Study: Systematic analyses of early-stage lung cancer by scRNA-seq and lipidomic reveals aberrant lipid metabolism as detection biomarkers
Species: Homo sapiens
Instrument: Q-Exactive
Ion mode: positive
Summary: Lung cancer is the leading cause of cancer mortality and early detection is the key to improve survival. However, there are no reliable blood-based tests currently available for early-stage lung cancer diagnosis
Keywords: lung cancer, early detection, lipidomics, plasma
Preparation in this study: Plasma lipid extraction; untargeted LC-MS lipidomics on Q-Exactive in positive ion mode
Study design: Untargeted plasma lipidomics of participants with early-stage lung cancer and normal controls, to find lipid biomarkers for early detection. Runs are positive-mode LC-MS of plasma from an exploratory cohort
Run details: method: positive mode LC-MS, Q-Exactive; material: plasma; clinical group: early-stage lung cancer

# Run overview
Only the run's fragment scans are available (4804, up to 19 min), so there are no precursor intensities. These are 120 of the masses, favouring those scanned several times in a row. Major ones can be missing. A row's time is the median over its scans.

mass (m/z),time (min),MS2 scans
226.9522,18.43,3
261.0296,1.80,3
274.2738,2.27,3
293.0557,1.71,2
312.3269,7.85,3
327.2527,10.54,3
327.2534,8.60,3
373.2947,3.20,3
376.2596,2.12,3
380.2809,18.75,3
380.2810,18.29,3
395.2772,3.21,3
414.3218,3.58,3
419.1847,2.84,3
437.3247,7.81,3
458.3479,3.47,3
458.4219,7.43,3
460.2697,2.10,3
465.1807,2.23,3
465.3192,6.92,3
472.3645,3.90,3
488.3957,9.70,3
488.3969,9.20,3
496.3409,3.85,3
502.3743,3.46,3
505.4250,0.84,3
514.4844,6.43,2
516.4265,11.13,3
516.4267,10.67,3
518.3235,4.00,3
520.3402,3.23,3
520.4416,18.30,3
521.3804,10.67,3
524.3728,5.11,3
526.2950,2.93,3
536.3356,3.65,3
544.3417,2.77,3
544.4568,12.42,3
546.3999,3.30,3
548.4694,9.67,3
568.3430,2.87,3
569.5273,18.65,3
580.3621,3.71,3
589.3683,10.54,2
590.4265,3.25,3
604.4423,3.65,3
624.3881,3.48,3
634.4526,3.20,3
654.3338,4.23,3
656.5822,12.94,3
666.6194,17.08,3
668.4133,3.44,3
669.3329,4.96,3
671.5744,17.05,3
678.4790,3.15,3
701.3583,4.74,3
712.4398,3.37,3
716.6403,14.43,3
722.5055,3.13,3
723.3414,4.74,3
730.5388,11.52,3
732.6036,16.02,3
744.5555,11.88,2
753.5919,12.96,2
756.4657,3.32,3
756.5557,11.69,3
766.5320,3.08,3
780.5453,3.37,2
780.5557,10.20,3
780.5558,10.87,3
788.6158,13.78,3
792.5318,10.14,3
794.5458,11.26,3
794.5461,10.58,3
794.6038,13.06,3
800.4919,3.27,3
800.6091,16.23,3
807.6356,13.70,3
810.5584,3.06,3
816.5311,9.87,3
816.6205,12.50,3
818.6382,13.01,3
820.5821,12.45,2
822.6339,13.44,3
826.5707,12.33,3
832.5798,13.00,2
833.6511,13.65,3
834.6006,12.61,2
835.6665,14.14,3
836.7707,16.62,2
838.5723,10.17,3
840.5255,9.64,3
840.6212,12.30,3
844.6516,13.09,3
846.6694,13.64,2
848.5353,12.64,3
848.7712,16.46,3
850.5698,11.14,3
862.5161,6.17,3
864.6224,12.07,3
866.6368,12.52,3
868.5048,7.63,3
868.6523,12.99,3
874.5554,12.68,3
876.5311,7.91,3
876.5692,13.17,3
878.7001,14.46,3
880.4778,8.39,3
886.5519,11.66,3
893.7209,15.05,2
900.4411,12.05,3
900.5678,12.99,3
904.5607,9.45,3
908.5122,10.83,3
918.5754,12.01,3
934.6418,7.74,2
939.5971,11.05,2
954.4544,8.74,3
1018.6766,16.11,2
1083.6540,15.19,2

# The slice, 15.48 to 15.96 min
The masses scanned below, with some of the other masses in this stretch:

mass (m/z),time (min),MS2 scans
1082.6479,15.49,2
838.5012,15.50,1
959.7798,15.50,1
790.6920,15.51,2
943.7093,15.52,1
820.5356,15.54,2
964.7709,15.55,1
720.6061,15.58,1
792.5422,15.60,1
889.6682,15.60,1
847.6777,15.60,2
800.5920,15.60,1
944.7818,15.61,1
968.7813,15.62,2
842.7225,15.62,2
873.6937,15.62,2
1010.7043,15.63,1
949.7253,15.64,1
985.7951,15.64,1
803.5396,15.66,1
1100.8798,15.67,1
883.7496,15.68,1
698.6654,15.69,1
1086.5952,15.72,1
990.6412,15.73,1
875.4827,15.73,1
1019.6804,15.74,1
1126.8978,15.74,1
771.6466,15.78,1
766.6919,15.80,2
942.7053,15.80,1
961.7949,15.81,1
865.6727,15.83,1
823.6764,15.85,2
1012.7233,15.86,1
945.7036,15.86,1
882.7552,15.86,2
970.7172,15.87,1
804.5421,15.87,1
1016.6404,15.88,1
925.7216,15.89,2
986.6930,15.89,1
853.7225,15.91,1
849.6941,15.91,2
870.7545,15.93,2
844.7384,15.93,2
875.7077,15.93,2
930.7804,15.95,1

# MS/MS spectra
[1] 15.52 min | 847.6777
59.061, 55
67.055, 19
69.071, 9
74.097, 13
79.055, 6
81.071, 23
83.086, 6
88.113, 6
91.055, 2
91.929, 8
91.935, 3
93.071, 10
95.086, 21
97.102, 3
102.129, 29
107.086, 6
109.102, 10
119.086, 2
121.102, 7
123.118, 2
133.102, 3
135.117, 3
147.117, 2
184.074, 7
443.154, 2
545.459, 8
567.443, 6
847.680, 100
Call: Tentative composition C53H92NaO6+. (p = 0.72).
Assigned peaks: 67.055 = C5H7+; 69.071 = C5H9+; 79.055 = C6H7+; 81.071 = C6H9+; 83.086 = C6H11+; 91.055 = C7H7+; 93.071 = C7H9+; 95.086 = C7H11+; 97.102 = C7H13+; 107.086 = C8H11+; 109.102 = C8H13+; 119.086 = C9H11+; 121.102 = C9H13+; 123.118 = C9H15+; 133.102 = C10H13+; 135.117 = C10H15+; 847.680 = C53H92NaO6+ (precursor)

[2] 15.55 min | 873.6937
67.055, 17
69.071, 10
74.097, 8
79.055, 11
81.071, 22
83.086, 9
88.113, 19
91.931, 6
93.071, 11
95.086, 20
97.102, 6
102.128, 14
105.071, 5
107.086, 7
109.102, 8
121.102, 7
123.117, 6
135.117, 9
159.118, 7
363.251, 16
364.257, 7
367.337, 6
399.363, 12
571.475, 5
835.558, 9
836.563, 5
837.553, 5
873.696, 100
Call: Tentative composition C55H94NaO6+.
Assigned peaks: 67.055 = C5H7+; 69.071 = C5H9+; 79.055 = C6H7+; 81.071 = C6H9+; 83.086 = C6H11+; 93.071 = C7H9+; 95.086 = C7H11+; 97.102 = C7H13+; 105.071 = C8H9+; 107.086 = C8H11+; 109.102 = C8H13+; 121.102 = C9H13+; 123.117 = C9H15+; 135.117 = C10H15+; 159.118 = C12H15+; 363.251 = C20H36NaO4+; 873.696 = C55H94NaO6+ (precursor)

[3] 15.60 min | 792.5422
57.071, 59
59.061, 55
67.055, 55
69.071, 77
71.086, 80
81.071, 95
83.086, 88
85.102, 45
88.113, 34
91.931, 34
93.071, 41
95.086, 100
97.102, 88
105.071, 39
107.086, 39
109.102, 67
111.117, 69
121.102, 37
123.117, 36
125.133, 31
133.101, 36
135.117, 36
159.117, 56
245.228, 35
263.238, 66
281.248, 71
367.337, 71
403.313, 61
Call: Low-mass fragments fit 159.117 C12H15+, 135.117 C10H15+, 133.101 C10H13+, 125.133 C9H17+, 123.117 C9H15+, 121.102 C9H13+, 111.117 C8H15+, 109.102 C8H13+, 107.086 C8H11+, 105.071 C8H9+, 97.102 C7H13+, 95.086 C7H11+, 93.071 C7H9+, 88.113 C5H14N+, 85.102 C6H13+, 83.086 C6H11+, 81.071 C6H9+, 71.086 C5H11+, 69.071 C5H9+, 67.055 C5H7+, 59.061 C2H7N2+, 57.071 C4H9+. No confident formula. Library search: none.

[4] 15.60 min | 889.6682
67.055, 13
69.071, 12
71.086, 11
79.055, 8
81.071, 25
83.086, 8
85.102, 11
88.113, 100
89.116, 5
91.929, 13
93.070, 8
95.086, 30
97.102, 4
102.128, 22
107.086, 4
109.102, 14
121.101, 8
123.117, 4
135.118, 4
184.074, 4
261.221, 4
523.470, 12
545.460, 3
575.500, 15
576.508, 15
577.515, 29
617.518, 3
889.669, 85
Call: Ion formula C55H94KO6+; adduct and structure open. This ion alone may not settle the call. (p = 0.95).
Assigned peaks: 67.055 = C5H7+; 69.071 = C5H9+; 71.086 = C5H11+; 79.055 = C6H7+; 81.071 = C6H9+; 83.086 = C6H11+; 85.102 = C6H13+; 93.070 = C7H9+; 95.086 = C7H11+; 97.102 = C7H13+; 107.086 = C8H11+; 109.102 = C8H13+; 121.101 = C9H13+; 123.117 = C9H15+; 523.470 = C35H64K+; 575.500 = C39H68K+; 576.508 = C39H69K+•; 577.515 = C39H70K+; 889.669 = C55H94KO6+ (precursor)

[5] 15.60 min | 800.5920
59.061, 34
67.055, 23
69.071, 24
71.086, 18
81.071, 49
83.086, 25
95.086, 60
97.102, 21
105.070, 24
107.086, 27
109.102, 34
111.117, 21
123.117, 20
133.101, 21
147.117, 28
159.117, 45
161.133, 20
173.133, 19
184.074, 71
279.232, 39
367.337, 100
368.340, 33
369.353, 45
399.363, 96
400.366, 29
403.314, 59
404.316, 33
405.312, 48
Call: Low-mass fragments fit 161.133 C12H17+, 159.117 C12H15+, 147.117 C11H15+, 133.101 C10H13+, 123.117 C9H15+, 111.117 C8H15+, 109.102 C8H13+, 107.086 C8H11+, 105.070 C8H9+, 97.102 C7H13+, 95.086 C7H11+, 83.086 C6H11+, 81.071 C6H9+, 71.086 C5H11+, 69.071 C5H9+, 67.055 C5H7+, 59.061 C2H7N2+. No confident formula. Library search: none.

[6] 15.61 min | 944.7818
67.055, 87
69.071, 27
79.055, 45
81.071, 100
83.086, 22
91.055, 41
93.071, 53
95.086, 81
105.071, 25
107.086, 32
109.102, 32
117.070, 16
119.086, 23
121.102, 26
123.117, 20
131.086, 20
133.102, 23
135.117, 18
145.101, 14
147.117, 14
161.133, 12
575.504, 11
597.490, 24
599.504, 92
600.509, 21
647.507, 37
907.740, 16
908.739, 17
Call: Low-mass fragments fit 161.133 C12H17+, 147.117 C11H15+, 145.101 C11H13+, 135.117 C10H15+, 133.102 C10H13+, 131.086 C10H11+, 123.117 C9H15+, 121.102 C9H13+, 119.086 C9H11+, 117.070 C9H9+, 109.102 C8H13+, 107.086 C8H11+, 105.071 C8H9+, 95.086 C7H11+, 93.071 C7H9+, 91.055 C7H7+, 83.086 C6H11+, 81.071 C6H9+, 79.055 C6H7+, 69.071 C5H9+, 67.055 C5H7+. Often a marker: 91.055 (benzyl or tropylium); isomers are possible. No confident formula. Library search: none.

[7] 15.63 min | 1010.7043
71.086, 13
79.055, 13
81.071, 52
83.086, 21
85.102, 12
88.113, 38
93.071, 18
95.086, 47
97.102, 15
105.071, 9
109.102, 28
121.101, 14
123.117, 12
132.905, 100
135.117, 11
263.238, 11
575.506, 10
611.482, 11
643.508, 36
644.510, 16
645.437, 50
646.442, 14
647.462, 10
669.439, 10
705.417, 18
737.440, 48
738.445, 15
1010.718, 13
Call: Low-mass fragments fit 135.117 C10H15+, 123.117 C9H15+, 121.101 C9H13+, 109.102 C8H13+, 105.071 C8H9+, 97.102 C7H13+, 95.086 C7H11+, 93.071 C7H9+, 88.113 C5H14N+, 85.102 C6H13+, 83.086 C6H11+, 81.071 C6H9+, 79.055 C6H7+, 71.086 C5H11+. No confident formula. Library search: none.

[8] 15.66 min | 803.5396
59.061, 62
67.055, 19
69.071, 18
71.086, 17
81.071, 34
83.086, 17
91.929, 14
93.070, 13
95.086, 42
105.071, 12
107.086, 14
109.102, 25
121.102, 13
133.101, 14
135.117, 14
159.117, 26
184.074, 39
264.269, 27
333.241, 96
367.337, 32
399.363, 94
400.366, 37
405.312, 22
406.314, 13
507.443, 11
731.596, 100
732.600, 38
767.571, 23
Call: Low-mass fragments fit 159.117 C12H15+, 133.101 C10H13+, 121.102 C9H13+, 109.102 C8H13+, 107.086 C8H11+, 105.071 C8H9+, 95.086 C7H11+, 93.070 C7H9+, 83.086 C6H11+, 81.071 C6H9+, 71.086 C5H11+, 69.071 C5H9+, 67.055 C5H7+, 59.061 C2H7N2+. No confident formula. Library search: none.

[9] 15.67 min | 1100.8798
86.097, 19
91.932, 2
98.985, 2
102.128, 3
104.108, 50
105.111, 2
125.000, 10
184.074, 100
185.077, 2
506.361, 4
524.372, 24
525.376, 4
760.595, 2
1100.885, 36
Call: Low-mass fragments fit 104.108 C5H14NO+, 86.097 C5H12N+. Often a marker: 104.108 (choline); isomers are possible. No confident formula. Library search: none.

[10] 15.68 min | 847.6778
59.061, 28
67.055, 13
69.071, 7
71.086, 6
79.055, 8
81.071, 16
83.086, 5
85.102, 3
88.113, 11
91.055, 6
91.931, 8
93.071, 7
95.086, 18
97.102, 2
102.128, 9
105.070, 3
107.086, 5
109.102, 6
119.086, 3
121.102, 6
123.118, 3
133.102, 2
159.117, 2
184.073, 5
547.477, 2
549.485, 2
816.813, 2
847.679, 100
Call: Tentative composition C53H92NaO6+. (p = 0.72).
Assigned peaks: 67.055 = C5H7+; 69.071 = C5H9+; 71.086 = C5H11+; 79.055 = C6H7+; 81.071 = C6H9+; 83.086 = C6H11+; 85.102 = C6H13+; 91.055 = C7H7+; 93.071 = C7H9+; 95.086 = C7H11+; 97.102 = C7H13+; 105.070 = C8H9+; 107.086 = C8H11+; 109.102 = C8H13+; 119.086 = C9H11+; 121.102 = C9H13+; 123.118 = C9H15+; 133.102 = C10H13+; 159.117 = C12H15+; 547.477 = C35H63O4+; 549.485 = C33H66NaO4+; 847.679 = C53H92NaO6+ (precursor)

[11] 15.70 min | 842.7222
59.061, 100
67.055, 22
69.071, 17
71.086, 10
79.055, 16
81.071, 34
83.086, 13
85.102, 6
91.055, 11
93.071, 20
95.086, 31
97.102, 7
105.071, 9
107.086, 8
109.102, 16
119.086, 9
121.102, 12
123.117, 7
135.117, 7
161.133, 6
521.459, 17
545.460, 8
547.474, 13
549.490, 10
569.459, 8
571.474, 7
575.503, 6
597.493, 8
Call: Tentative composition C53H96NO6+. (p = 0.81).
Assigned peaks: 67.055 = C5H7+; 69.071 = C5H9+; 71.086 = C5H11+; 79.055 = C6H7+; 81.071 = C6H9+; 83.086 = C6H11+; 85.102 = C6H13+; 91.055 = C7H7+; 93.071 = C7H9+; 95.086 = C7H11+; 97.102 = C7H13+; 105.071 = C8H9+; 107.086 = C8H11+; 109.102 = C8H13+; 119.086 = C9H11+; 121.102 = C9H13+; 123.117 = C9H15+; 135.117 = C10H15+; 161.133 = C12H17+; 521.459 = C33H61O4+; 545.460 = C35H61O4+; 547.474 = C35H63O4+; 549.490 = C35H65O4+; 569.459 = C37H61O4+; 571.474 = C37H63O4+; 575.503 = C37H67O4+; 597.493 = C39H65O4+

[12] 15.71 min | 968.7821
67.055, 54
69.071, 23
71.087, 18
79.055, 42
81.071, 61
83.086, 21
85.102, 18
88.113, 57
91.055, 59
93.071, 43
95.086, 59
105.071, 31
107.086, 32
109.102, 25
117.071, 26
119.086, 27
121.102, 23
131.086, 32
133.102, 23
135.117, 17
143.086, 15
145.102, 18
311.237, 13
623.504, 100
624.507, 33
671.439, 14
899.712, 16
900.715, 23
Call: Low-mass fragments fit 145.102 C11H13+, 143.086 C11H11+, 135.117 C10H15+, 133.102 C10H13+, 131.086 C10H11+, 121.102 C9H13+, 119.086 C9H11+, 117.071 C9H9+, 109.102 C8H13+, 107.086 C8H11+, 105.071 C8H9+, 95.086 C7H11+, 93.071 C7H9+, 91.055 C7H7+, 88.113 C5H14N+, 85.102 C6H13+, 83.086 C6H11+, 81.071 C6H9+, 79.055 C6H7+, 71.087 C5H11+, 69.071 C5H9+, 67.055 C5H7+. Often a marker: 91.055 (benzyl or tropylium); isomers are possible. No confident formula. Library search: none.

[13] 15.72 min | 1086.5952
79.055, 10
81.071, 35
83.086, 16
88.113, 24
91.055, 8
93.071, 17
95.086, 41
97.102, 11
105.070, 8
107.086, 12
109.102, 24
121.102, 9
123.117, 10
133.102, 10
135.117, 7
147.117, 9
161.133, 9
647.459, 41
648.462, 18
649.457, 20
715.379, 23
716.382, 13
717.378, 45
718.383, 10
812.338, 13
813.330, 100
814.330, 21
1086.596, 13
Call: Low-mass fragments fit 161.133 C12H17+, 133.102 C10H13+, 123.117 C9H15+, 121.102 C9H13+, 109.102 C8H13+, 107.086 C8H11+, 105.070 C8H9+, 97.102 C7H13+, 95.086 C7H11+, 93.071 C7H9+, 91.055 C7H7+, 88.113 C5H14N+, 83.086 C6H11+, 81.071 C6H9+, 79.055 C6H7+. No confident formula. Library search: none.

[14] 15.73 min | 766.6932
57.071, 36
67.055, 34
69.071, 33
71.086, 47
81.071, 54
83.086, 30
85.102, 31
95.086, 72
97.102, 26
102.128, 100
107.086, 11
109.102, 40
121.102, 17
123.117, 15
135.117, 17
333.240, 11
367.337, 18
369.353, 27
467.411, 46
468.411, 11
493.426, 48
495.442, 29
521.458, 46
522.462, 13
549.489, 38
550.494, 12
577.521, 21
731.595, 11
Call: Tentative composition C47H92NO6+. (p = 0.89).
Assigned peaks: 57.071 = C4H9+; 67.055 = C5H7+; 69.071 = C5H9+; 71.086 = C5H11+; 81.071 = C6H9+; 83.086 = C6H11+; 85.102 = C6H13+; 95.086 = C7H11+; 97.102 = C7H13+; 107.086 = C8H11+; 109.102 = C8H13+; 121.102 = C9H13+; 123.117 = C9H15+; 135.117 = C10H15+; 367.337 = C27H43+; 369.353 = C27H45+; 467.411 = C29H55O4+; 493.426 = C31H57O4+; 495.442 = C31H59O4+; 521.458 = C33H61O4+; 549.489 = C35H65O4+; 577.521 = C37H69O4+

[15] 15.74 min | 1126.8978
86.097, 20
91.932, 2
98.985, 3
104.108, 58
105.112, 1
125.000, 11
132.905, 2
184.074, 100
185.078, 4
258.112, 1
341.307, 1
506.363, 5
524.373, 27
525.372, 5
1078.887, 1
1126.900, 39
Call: Low-mass fragments fit 104.108 C5H14NO+, 86.097 C5H12N+. Often a marker: 104.108 (choline); isomers are possible. No confident formula. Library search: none.

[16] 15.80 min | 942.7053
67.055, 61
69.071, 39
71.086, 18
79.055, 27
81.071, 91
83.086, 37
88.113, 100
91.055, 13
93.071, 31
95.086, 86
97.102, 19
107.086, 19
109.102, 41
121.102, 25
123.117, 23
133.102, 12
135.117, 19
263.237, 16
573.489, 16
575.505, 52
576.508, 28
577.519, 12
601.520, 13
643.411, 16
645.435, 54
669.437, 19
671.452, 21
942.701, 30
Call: Low-mass fragments fit 135.117 C10H15+, 133.102 C10H13+, 123.117 C9H15+, 121.102 C9H13+, 109.102 C8H13+, 107.086 C8H11+, 97.102 C7H13+, 95.086 C7H11+, 93.071 C7H9+, 91.055 C7H7+, 88.113 C5H14N+, 83.086 C6H11+, 81.071 C6H9+, 79.055 C6H7+, 71.086 C5H11+, 69.071 C5H9+, 67.055 C5H7+. No confident formula. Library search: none.

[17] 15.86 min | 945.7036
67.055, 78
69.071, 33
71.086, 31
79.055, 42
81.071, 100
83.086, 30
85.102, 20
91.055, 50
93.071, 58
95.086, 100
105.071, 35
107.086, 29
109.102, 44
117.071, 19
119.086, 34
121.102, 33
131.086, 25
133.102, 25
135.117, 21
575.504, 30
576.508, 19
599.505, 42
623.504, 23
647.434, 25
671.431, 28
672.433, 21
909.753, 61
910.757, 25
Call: Low-mass fragments fit 135.117 C10H15+, 133.102 C10H13+, 131.086 C10H11+, 121.102 C9H13+, 119.086 C9H11+, 117.071 C9H9+, 109.102 C8H13+, 107.086 C8H11+, 105.071 C8H9+, 95.086 C7H11+, 93.071 C7H9+, 91.055 C7H7+, 85.102 C6H13+, 83.086 C6H11+, 81.071 C6H9+, 79.055 C6H7+, 71.086 C5H11+, 69.071 C5H9+, 67.055 C5H7+. Often a marker: 91.055 (benzyl or tropylium); isomers are possible. No confident formula. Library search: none.

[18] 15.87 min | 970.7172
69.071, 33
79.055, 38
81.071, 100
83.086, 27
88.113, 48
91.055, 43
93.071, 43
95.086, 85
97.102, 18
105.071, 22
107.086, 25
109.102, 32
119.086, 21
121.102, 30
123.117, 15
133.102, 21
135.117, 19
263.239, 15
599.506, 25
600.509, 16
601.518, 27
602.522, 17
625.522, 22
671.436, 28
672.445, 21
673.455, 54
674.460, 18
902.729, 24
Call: Low-mass fragments fit 135.117 C10H15+, 133.102 C10H13+, 123.117 C9H15+, 121.102 C9H13+, 119.086 C9H11+, 109.102 C8H13+, 107.086 C8H11+, 105.071 C8H9+, 97.102 C7H13+, 95.086 C7H11+, 93.071 C7H9+, 91.055 C7H7+, 88.113 C5H14N+, 83.086 C6H11+, 81.071 C6H9+, 79.055 C6H7+, 69.071 C5H9+. Often a marker: 91.055 (benzyl or tropylium); isomers are possible. No confident formula. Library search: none.

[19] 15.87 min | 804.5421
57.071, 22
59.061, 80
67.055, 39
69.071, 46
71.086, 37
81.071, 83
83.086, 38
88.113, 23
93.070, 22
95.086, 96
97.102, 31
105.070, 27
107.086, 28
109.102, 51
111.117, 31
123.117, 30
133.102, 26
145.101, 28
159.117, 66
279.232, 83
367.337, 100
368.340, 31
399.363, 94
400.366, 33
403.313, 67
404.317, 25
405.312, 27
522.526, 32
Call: Low-mass fragments fit 159.117 C12H15+, 145.101 C11H13+, 133.102 C10H13+, 123.117 C9H15+, 111.117 C8H15+, 109.102 C8H13+, 107.086 C8H11+, 105.070 C8H9+, 97.102 C7H13+, 95.086 C7H11+, 93.070 C7H9+, 88.113 C5H14N+, 83.086 C6H11+, 81.071 C6H9+, 71.086 C5H11+, 69.071 C5H9+, 67.055 C5H7+, 59.061 C2H7N2+, 57.071 C4H9+. No confident formula. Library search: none.

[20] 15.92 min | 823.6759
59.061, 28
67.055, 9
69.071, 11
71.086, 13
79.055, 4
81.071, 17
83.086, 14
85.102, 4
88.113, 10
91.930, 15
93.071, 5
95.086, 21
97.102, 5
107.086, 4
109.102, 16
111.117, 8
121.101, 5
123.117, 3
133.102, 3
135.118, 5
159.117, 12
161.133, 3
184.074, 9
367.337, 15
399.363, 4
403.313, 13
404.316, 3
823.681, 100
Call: Low-mass fragments fit 161.133 C12H17+, 159.117 C12H15+, 135.118 C10H15+, 133.102 C10H13+, 123.117 C9H15+, 121.101 C9H13+, 111.117 C8H15+, 109.102 C8H13+, 107.086 C8H11+, 97.102 C7H13+, 95.086 C7H11+, 93.071 C7H9+, 88.113 C5H14N+, 85.102 C6H13+, 83.086 C6H11+, 81.071 C6H9+, 79.055 C6H7+, 71.086 C5H11+, 69.071 C5H9+, 67.055 C5H7+, 59.061 C2H7N2+. No confident formula. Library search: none.

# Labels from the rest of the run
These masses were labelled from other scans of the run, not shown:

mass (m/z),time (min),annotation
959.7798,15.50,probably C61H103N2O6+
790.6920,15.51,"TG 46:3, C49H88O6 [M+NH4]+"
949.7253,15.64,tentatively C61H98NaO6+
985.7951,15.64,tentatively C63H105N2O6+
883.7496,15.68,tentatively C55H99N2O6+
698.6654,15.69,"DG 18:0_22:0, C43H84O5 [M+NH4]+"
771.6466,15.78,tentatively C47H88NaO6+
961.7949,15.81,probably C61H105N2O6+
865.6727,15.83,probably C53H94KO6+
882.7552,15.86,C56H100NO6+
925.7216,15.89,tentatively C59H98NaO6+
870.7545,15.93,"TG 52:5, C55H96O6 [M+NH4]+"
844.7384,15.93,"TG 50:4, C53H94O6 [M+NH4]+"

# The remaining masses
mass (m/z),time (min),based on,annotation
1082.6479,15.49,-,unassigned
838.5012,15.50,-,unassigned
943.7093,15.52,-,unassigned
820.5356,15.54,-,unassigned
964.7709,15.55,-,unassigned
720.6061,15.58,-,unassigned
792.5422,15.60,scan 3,unassigned
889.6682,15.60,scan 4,probably C55H94KO6+
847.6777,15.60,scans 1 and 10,tentatively C53H92NaO6+
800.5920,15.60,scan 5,unassigned
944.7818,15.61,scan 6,unassigned
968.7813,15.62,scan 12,unassigned
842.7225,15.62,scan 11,tentatively C53H96NO6+
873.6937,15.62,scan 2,tentatively C55H94NaO6+
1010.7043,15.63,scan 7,unassigned
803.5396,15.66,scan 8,unassigned
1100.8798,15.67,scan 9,unassigned
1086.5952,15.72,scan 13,unassigned
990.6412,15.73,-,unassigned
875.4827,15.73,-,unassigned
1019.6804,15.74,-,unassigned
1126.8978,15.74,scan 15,unassigned
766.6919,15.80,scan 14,tentatively C47H92NO6+
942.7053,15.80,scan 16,unassigned
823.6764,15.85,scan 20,unassigned
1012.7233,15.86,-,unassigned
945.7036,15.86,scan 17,unassigned
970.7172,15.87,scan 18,unassigned
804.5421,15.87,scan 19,unassigned
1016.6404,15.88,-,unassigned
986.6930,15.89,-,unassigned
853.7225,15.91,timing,probably [M+H]+ of the molecule that gives 870.7545 (TG 52:5)
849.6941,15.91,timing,probably [M+Na]+ of the molecule that gives 844.7384 (TG 50:4)
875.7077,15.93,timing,probably [M+Na]+ of the molecule that gives 870.7545 (TG 52:5)
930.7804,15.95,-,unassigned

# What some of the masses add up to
- At 15.93 min, 3 masses probably come from one molecule, TG 52:5 (C55H96O6): 870.7545 [M+NH4]+, 853.7225 [M+H]+ and 875.7077 [M+Na]+.
- At 15.93 min, 2 masses probably come from one molecule, TG 50:4 (C53H94O6): 844.7384 [M+NH4]+ and 849.6941 [M+Na]+.